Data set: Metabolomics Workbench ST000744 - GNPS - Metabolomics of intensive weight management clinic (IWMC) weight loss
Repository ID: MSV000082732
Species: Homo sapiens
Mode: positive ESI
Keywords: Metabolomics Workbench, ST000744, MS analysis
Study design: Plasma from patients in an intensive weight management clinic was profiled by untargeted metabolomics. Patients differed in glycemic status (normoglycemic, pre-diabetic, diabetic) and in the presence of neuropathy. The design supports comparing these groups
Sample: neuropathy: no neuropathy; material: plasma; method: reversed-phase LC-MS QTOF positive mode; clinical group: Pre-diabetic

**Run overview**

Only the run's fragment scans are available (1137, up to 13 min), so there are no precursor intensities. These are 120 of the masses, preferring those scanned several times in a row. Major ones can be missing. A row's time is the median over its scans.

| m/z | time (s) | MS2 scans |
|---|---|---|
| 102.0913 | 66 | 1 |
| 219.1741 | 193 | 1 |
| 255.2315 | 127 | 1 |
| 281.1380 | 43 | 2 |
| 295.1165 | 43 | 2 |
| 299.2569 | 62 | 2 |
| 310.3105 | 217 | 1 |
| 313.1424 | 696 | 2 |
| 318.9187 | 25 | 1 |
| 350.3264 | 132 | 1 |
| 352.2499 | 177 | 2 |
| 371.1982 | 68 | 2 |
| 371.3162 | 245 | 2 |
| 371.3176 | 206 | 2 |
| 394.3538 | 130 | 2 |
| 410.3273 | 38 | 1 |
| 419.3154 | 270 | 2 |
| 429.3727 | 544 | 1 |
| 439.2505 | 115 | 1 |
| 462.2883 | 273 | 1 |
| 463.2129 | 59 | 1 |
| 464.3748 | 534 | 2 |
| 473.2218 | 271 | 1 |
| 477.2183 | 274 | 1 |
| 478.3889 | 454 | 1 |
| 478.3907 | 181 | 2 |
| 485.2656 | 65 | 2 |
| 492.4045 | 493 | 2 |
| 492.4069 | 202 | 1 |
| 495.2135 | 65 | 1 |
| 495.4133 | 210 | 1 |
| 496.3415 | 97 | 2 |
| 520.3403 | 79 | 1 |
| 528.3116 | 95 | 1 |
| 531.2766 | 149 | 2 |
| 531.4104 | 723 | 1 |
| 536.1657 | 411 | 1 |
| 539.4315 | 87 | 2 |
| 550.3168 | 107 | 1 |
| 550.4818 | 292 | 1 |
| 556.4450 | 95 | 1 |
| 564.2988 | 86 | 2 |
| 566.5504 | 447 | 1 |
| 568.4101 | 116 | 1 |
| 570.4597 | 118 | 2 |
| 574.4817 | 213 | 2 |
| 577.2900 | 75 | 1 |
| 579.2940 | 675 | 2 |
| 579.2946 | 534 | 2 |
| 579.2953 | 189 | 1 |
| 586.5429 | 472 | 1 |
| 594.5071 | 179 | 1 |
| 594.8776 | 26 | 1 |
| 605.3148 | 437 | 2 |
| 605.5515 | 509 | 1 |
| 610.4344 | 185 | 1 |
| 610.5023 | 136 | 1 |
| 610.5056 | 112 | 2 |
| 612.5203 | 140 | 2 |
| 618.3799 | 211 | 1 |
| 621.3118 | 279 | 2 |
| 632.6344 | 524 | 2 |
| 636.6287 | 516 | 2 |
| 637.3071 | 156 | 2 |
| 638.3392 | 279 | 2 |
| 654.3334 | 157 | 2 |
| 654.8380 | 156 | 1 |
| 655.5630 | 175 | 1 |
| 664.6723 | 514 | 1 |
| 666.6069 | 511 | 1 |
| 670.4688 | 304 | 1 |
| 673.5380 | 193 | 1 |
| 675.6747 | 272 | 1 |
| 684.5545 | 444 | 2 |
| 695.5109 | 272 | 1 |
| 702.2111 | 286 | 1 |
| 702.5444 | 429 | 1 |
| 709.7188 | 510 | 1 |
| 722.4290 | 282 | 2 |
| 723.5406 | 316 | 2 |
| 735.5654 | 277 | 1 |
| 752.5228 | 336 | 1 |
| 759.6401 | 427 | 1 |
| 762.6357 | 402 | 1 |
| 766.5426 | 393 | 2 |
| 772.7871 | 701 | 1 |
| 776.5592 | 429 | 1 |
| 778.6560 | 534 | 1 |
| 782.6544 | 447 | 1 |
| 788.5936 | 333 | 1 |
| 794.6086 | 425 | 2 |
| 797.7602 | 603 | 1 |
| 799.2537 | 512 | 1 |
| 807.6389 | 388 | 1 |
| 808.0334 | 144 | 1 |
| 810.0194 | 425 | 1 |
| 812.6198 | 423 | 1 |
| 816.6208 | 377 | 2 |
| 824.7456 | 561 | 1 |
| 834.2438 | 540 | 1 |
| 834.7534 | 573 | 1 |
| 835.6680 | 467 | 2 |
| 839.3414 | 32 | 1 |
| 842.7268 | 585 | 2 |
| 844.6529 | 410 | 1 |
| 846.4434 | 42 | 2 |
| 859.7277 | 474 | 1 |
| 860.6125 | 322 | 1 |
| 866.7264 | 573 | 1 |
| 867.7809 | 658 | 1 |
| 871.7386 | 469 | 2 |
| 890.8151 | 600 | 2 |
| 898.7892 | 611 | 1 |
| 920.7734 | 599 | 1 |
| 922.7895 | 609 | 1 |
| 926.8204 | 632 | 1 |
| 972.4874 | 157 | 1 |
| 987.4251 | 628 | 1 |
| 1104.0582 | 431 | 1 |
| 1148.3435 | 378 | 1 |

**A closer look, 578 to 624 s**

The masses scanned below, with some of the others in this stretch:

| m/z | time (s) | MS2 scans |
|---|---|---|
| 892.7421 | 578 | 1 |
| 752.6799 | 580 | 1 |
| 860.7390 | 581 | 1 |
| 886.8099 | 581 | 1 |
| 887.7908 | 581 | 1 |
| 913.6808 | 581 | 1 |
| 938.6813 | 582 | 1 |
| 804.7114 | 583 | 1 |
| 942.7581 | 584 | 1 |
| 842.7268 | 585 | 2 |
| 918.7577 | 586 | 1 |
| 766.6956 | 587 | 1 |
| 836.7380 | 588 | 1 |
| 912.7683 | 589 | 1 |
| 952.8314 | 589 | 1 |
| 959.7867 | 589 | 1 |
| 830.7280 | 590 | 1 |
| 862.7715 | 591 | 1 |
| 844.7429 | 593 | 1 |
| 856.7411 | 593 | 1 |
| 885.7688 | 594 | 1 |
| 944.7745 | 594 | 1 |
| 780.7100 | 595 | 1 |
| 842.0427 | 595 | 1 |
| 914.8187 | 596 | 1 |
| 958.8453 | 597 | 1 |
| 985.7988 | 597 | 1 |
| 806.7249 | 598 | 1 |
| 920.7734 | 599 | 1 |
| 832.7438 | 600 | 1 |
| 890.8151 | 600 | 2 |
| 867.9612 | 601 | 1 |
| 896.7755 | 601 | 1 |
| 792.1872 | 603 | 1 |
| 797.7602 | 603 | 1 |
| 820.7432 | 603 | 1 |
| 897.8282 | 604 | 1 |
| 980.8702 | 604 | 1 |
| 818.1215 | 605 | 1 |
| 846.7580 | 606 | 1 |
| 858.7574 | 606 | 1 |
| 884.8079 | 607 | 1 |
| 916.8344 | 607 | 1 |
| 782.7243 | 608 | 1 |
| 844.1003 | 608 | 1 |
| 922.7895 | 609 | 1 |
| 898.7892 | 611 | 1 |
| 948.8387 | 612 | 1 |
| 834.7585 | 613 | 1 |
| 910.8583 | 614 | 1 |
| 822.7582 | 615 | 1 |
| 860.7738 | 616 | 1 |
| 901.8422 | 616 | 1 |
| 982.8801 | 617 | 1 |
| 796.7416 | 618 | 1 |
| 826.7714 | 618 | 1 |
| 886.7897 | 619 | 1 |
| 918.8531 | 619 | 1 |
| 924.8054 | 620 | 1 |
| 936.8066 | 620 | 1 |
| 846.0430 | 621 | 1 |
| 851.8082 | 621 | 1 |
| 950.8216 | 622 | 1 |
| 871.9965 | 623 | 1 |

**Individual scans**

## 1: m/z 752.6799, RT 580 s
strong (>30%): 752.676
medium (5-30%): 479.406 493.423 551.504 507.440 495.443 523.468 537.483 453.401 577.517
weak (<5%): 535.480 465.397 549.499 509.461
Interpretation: Ion formula probably C46H90NO6+.
Peak assignments: 479.406 C30H55O4+ | 493.423 C31H57O4+ | 495.443 C31H59O4+ | 507.440 C32H59O4+ | 523.468 C33H63O4+ | 537.483 C34H65O4+ | 551.504 C35H67O4+ | 577.517 C37H69O4+ | 752.676 C46H90NO6+ (precursor)

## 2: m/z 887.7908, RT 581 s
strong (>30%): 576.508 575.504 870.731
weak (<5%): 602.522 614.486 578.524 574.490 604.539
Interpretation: Ion formula probably C56H104NO6+.

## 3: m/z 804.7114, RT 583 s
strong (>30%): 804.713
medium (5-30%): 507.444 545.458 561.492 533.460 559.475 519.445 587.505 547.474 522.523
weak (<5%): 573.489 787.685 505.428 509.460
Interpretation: The ion is C50H94NO6+.
Peak assignments: 505.428 C32H57O4+ | 507.444 C32H59O4+ | 522.523 C34H68NO2+ | 533.460 C34H61O4+ | 545.458 C35H61O4+ | 547.474 C35H63O4+ | 559.475 C36H63O4+ | 573.489 C37H65O4+ | 587.505 C38H67O4+ | 787.685 C50H91O6+ (NH3 lost) | 804.713 C50H94NO6+ (precursor)

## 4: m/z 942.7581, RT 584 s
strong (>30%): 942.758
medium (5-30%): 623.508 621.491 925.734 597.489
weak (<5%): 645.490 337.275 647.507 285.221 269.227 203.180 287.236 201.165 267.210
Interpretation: The ion is C61H100NO6+. Likely class: Glycerolipids.
Peak assignments: 201.165 C15H21+ | 203.180 C15H23+ | 267.210 C20H27+ | 269.227 C20H29+ | 285.221 C20H29O+ | 287.236 C20H31O+ | 337.275 C21H37O3+ | 597.489 C39H65O4+ | 645.490 C43H65O4+ | 647.507 C43H67O4+ | 925.734 C61H97O6+ (NH3 lost) | 942.758 C61H100NO6+ (precursor)

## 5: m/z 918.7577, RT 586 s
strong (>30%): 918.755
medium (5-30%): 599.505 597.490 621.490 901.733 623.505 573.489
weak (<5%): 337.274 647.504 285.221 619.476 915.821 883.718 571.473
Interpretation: The ion is C59H100NO6+.
Peak assignments: 285.221 C20H29O+ | 337.274 C21H37O3+ | 571.473 C37H63O4+ | 573.489 C37H65O4+ | 599.505 C39H67O4+ | 621.490 C41H65O4+ | 623.505 C41H67O4+ | 647.504 C43H67O4+ | 883.718 C59H95O5+ (H2O + NH3 lost) | 901.733 C59H97O6+ (NH3 lost) | 918.755 C59H100NO6+ (precursor)

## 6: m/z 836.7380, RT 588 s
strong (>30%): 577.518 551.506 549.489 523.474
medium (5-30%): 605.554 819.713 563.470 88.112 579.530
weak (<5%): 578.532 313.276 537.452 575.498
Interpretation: Ion formula probably C51H98NO7+.
Peak assignments: 523.474 C33H63O4+ | 549.489 C35H65O4+ | 551.506 C35H67O4+ | 563.470 C35H63O5+ | 577.518 C37H69O4+ | 579.530 C37H71O4+ | 605.554 C39H73O4+

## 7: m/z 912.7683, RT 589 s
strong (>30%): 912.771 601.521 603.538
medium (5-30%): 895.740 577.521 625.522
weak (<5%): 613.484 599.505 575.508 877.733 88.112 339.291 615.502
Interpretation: The ion is C57H102NO7+.
Peak assignments: 599.505 C39H67O4+ | 601.521 C39H69O4+ | 613.484 C39H65O5+ | 625.522 C41H69O4+ | 877.733 C57H97O6+ (H2O + NH3 lost) | 895.740 C57H99O7+ (NH3 lost) | 912.771 C57H102NO7+ (precursor)

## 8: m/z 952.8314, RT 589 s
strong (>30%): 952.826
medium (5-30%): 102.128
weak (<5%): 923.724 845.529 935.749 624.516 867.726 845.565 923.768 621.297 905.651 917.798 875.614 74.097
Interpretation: Ion formula probably C61H110NO6+.
Peak assignments: 624.516 C37H70NO6+ | 917.798 C61H105O5+ (H2O + NH3 lost) | 952.826 C61H110NO6+ (precursor)

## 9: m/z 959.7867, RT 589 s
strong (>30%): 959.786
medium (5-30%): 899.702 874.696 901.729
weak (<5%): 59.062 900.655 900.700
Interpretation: The ion is C61H103N2O6+. Another ion of the same compound would help confirm this.
Peak assignments: 874.696 C56H92NO6+ (C5H11N lost) | 900.700 C58H94NO6+ (C3H9N lost) | 901.729 C59H97O6+ (C2H6N2 lost) | 959.786 C61H103N2O6+ (precursor)

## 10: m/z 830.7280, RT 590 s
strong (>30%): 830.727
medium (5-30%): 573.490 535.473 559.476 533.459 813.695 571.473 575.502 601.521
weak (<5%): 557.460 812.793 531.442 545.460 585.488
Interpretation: [M+NH4]+ of TG 49:4, C52H92O6 (rule-based lipid annotation). Only the total of carbons and double bonds is known.
Peak assignments: 531.442 C34H59O4+ | 533.459 C34H61O4+ | 535.473 C34H63O4+ | 545.460 C35H61O4+ | 557.460 C36H61O4+ | 559.476 C36H63O4+ | 571.473 C37H63O4+ | 573.490 C37H65O4+ | 575.502 C37H67O4+ | 585.488 C38H65O4+ | 601.521 C39H69O4+ | 813.695 C52H93O6+ (NH3 lost) | 830.727 C52H96NO6+ (precursor)

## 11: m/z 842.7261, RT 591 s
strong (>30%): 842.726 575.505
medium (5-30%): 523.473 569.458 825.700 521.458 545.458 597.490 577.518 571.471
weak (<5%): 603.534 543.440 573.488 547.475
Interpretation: The ion is C53H96NO6+. Likely class: Glycerolipids.
Peak assignments: 523.473 C33H63O4+ | 543.440 C35H59O4+ | 545.458 C35H61O4+ | 547.475 C35H63O4+ | 569.458 C37H61O4+ | 571.471 C37H63O4+ | 573.488 C37H65O4+ | 575.505 C37H67O4+ | 577.518 C37H69O4+ | 597.490 C39H65O4+ | 603.534 C39H71O4+ | 825.700 C53H93O6+ (NH3 lost) | 842.726 C53H96NO6+ (precursor)

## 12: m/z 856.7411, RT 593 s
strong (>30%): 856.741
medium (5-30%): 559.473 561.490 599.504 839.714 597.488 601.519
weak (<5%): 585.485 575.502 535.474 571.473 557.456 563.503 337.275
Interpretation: [M+NH4]+ of TG 51:5, C54H94O6 (rule-based lipid annotation).
Peak assignments: 535.474 C34H63O4+ | 557.456 C36H61O4+ | 559.473 C36H63O4+ | 561.490 C36H65O4+ | 563.503 C36H67O4+ | 571.473 C37H63O4+ | 575.502 C37H67O4+ | 585.485 C38H65O4+ | 597.488 C39H65O4+ | 599.504 C39H67O4+ | 601.519 C39H69O4+ | 839.714 C54H95O6+ (NH3 lost) | 856.741 C54H98NO6+ (precursor)

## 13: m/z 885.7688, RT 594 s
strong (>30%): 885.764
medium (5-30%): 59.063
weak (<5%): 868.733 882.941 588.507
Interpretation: The ion is C55H101N2O6+. Another ion of the same compound would help confirm this.

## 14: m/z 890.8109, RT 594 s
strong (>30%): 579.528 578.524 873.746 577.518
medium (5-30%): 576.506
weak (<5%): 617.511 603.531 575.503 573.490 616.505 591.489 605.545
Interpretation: Ion formula probably C56H106NO6+. The selected precursor is its M+2 isotope peak.

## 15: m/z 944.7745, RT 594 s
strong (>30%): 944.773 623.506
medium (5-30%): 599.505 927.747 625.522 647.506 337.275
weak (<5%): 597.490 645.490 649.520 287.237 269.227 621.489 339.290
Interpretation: The ion is C61H102NO6+.
Peak assignments: 269.227 C20H29+ | 287.237 C20H31O+ | 337.275 C21H37O3+ | 339.290 C21H39O3+ | 621.489 C41H65O4+ | 645.490 C43H65O4+ | 647.506 C43H67O4+ | 649.520 C43H69O4+ | 927.747 C61H99O6+ (NH3 lost) | 944.773 C61H102NO6+ (precursor)

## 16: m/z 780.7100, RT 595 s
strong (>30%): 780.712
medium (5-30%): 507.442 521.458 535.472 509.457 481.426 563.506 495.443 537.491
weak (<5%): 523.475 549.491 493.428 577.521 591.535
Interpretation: [M+NH4]+ of TG 45:1, C48H90O6 (rule-based lipid annotation).
Peak assignments: 481.426 C30H57O4+ | 493.428 C31H57O4+ | 495.443 C31H59O4+ | 507.442 C32H59O4+ | 509.457 C32H61O4+ | 521.458 C33H61O4+ | 523.475 C33H63O4+ | 535.472 C34H63O4+ | 537.491 C34H65O4+ | 549.491 C35H65O4+ | 563.506 C36H67O4+ | 577.521 C37H69O4+ | 591.535 C38H71O4+ | 780.712 C48H94NO6+ (precursor)

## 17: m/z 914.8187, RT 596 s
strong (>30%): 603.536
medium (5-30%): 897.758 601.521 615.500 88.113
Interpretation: Likely formula C58H104O6 ([M+NH4]+, ion C58H108NO6+).
Peak assignments: 601.521 C39H69O4+ | 603.536 C39H71O4+ | 615.500 C39H67O5+

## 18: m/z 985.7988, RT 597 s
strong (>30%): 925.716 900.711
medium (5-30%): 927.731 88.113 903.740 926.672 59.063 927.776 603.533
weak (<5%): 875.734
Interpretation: The ion is C63H105N2O6+. Another ion of the same compound would help confirm this.
Peak assignments: 88.113 C5H14N+ | 900.711 C58H94NO6+ (C5H11N lost) | 903.740 C59H99O6+ (C4H6N2 lost) | 927.776 C62H103O5+ (CH2N2O lost)

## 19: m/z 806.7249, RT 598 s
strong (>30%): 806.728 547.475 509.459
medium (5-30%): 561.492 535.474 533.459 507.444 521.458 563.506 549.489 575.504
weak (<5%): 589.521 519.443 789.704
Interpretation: The ion is C50H96NO6+. Likely class: Glycerolipids.
Peak assignments: 507.444 C32H59O4+ | 509.459 C32H61O4+ | 519.443 C33H59O4+ | 521.458 C33H61O4+ | 533.459 C34H61O4+ | 535.474 C34H63O4+ | 547.475 C35H63O4+ | 549.489 C35H65O4+ | 563.506 C36H67O4+ | 575.504 C37H67O4+ | 589.521 C38H69O4+ | 806.728 C50H96NO6+ (precursor)

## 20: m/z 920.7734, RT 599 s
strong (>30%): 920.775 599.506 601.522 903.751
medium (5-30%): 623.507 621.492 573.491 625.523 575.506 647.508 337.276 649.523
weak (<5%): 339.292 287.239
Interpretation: The ion is C59H102NO6+. Likely class: Glycerolipids.
Peak assignments: 287.239 C20H31O+ | 621.492 C41H65O4+ | 623.507 C41H67O4+ | 625.523 C41H69O4+ | 649.523 C43H69O4+ | 920.775 C59H102NO6+ (precursor)

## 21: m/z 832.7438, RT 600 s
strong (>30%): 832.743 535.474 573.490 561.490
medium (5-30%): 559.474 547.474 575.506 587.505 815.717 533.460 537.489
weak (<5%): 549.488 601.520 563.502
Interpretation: Lipid: TG 49:3 (C52H94O6, [M+NH4]+).
Peak assignments: 535.474 C34H63O4+ | 537.489 C34H65O4+ | 547.474 C35H63O4+ | 549.488 C35H65O4+ | 559.474 C36H63O4+ | 561.490 C36H65O4+ | 563.502 C36H67O4+ | 573.490 C37H65O4+ | 575.506 C37H67O4+ | 587.505 C38H67O4+ | 601.520 C39H69O4+ | 815.717 C52H95O6+ (NH3 lost) | 832.743 C52H98NO6+ (precursor)

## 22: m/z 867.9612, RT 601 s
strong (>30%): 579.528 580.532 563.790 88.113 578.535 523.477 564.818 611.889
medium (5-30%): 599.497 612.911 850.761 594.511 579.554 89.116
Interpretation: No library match. No confident formula. Fragments with one fitting formula: 88.113 C5H14N+.

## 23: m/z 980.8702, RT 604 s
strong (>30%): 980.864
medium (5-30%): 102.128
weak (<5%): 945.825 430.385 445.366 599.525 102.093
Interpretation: Ion formula probably C63H114NO6+.
Peak assignments: 430.385 C25H52NO4+ | 445.366 C29H49O3+ | 945.825 C63H109O5+ (H2O + NH3 lost) | 980.864 C63H114NO6+ (precursor)

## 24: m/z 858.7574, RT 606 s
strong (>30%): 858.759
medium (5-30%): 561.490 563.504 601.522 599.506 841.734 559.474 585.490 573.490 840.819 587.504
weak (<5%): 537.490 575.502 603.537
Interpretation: The ion is C54H100NO6+.
Peak assignments: 559.474 C36H63O4+ | 561.490 C36H65O4+ | 563.504 C36H67O4+ | 573.490 C37H65O4+ | 575.502 C37H67O4+ | 585.490 C38H65O4+ | 587.504 C38H67O4+ | 599.506 C39H67O4+ | 601.522 C39H69O4+ | 603.537 C39H71O4+ | 841.734 C54H97O6+ (NH3 lost) | 858.759 C54H100NO6+ (precursor)

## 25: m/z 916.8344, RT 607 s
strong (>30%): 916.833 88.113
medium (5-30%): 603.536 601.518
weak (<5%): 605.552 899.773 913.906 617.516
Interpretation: The ion is C58H110NO6+.
Peak assignments: 601.518 C39H69O4+ | 603.536 C39H71O4+ | 605.552 C39H73O4+ | 916.833 C58H110NO6+ (precursor)

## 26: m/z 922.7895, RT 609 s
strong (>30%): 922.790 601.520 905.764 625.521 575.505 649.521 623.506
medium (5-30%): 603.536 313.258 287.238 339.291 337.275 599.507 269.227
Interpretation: The ion is C59H104NO6+.
Peak assignments: 269.227 C20H29+ | 287.238 C20H31O+ | 337.275 C21H37O3+ | 339.291 C21H39O3+ | 575.505 C37H67O4+ | 599.507 C39H67O4+ | 601.520 C39H69O4+ | 623.506 C41H67O4+ | 625.521 C41H69O4+ | 649.521 C43H69O4+ | 905.764 C59H101O6+ (NH3 lost) | 922.790 C59H104NO6+ (precursor)

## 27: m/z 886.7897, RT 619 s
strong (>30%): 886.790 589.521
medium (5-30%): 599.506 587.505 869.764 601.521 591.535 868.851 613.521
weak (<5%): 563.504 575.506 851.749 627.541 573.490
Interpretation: Lipid: TG 53:4 (C56H100O6, [M+NH4]+). Only the total of carbons and double bonds is known.
Peak assignments: 563.504 C36H67O4+ | 573.490 C37H65O4+ | 575.506 C37H67O4+ | 587.505 C38H67O4+ | 589.521 C38H69O4+ | 591.535 C38H71O4+ | 599.506 C39H67O4+ | 601.521 C39H69O4+ | 613.521 C40H69O4+ | 851.749 C56H99O5+ (H2O + NH3 lost) | 869.764 C56H101O6+ (NH3 lost) | 886.790 C56H104NO6+ (precursor)

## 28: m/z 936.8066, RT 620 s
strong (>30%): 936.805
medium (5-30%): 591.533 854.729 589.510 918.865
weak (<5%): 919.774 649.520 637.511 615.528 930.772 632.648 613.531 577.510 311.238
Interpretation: The ion is C60H106NO6+.
Peak assignments: 311.238 C22H31O+ | 591.533 C38H71O4+ | 649.520 C43H69O4+ | 854.729 C54H96NO6+ (C6H10 lost) | 919.774 C60H103O6+ (NH3 lost) | 936.805 C60H106NO6+ (precursor)

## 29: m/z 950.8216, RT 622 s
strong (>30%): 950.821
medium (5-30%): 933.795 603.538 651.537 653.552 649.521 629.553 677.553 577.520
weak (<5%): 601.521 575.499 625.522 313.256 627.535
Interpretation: The ion is C61H108NO6+. Likely class: Glycerolipids.
Peak assignments: 575.499 C37H67O4+ | 577.520 C37H69O4+ | 625.522 C41H69O4+ | 627.535 C41H71O4+ | 649.521 C43H69O4+ | 651.537 C43H71O4+ | 653.552 C43H73O4+ | 677.553 C45H73O4+ | 933.795 C61H105O6+ (NH3 lost) | 950.821 C61H108NO6+ (precursor)

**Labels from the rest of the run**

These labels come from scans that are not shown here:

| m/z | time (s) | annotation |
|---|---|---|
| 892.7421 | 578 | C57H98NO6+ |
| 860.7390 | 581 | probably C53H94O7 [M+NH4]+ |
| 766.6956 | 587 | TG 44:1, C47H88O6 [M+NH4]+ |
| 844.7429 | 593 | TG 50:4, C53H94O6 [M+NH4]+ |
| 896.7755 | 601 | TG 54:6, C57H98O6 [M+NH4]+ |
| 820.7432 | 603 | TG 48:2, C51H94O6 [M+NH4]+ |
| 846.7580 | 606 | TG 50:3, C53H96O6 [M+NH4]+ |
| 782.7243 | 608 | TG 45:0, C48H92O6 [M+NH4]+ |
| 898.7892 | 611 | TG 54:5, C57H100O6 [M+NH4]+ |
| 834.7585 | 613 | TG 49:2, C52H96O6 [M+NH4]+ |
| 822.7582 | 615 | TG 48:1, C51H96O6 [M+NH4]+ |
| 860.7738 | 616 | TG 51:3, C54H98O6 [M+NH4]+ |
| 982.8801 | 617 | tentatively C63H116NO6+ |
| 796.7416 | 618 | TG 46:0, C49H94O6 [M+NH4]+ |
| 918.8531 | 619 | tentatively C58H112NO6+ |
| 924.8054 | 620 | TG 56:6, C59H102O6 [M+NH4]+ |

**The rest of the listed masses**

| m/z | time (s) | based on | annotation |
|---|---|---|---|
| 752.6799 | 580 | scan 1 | tentatively C46H90NO6+ |
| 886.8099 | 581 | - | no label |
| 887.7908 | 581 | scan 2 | perhaps an isotope peak of C56H104NO6+ |
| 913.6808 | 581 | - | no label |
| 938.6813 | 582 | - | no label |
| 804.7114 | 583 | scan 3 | C50H94NO6+ |
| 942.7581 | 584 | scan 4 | C61H100NO6+ |
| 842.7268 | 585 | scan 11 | C53H96NO6+ |
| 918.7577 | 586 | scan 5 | C59H100NO6+ |
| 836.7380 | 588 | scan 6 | tentatively C51H98NO7+ |
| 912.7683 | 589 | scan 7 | C57H102NO7+ |
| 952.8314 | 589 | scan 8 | tentatively C61H110NO6+ |
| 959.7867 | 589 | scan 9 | probably C61H103N2O6+ |
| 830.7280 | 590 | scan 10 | TG 49:4, C52H92O6 [M+NH4]+ |
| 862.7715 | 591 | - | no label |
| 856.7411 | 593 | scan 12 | TG 51:5, C54H94O6 [M+NH4]+ |
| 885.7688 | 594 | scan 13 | probably C55H101N2O6+ |
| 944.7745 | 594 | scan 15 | C61H102NO6+ |
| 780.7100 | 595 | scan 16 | TG 45:1, C48H90O6 [M+NH4]+ |
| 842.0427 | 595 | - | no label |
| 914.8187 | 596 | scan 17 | probably C58H104O6 [M+NH4]+ |
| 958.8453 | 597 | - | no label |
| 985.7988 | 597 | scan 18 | probably C63H105N2O6+ |
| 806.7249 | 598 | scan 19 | C50H96NO6+ |
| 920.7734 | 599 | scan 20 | C59H102NO6+ |
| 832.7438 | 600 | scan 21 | TG 49:3, C52H94O6 [M+NH4]+ |
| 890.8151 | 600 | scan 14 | perhaps an isotope peak of C56H106NO6+ |
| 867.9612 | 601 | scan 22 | no label |
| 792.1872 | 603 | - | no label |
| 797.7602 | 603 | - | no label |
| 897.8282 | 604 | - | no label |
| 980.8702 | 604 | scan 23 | tentatively C63H114NO6+ |
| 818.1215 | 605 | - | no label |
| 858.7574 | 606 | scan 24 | C54H100NO6+ |
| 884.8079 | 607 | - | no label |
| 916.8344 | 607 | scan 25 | C58H110NO6+ |
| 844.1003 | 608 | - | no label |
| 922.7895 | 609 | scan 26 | C59H104NO6+ |
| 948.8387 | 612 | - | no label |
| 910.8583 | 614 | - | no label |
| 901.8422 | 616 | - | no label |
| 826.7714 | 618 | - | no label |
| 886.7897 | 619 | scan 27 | TG 53:4, C56H100O6 [M+NH4]+ |
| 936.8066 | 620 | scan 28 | C60H106NO6+ |
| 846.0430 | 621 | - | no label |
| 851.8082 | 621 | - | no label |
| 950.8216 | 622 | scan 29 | C61H108NO6+ |
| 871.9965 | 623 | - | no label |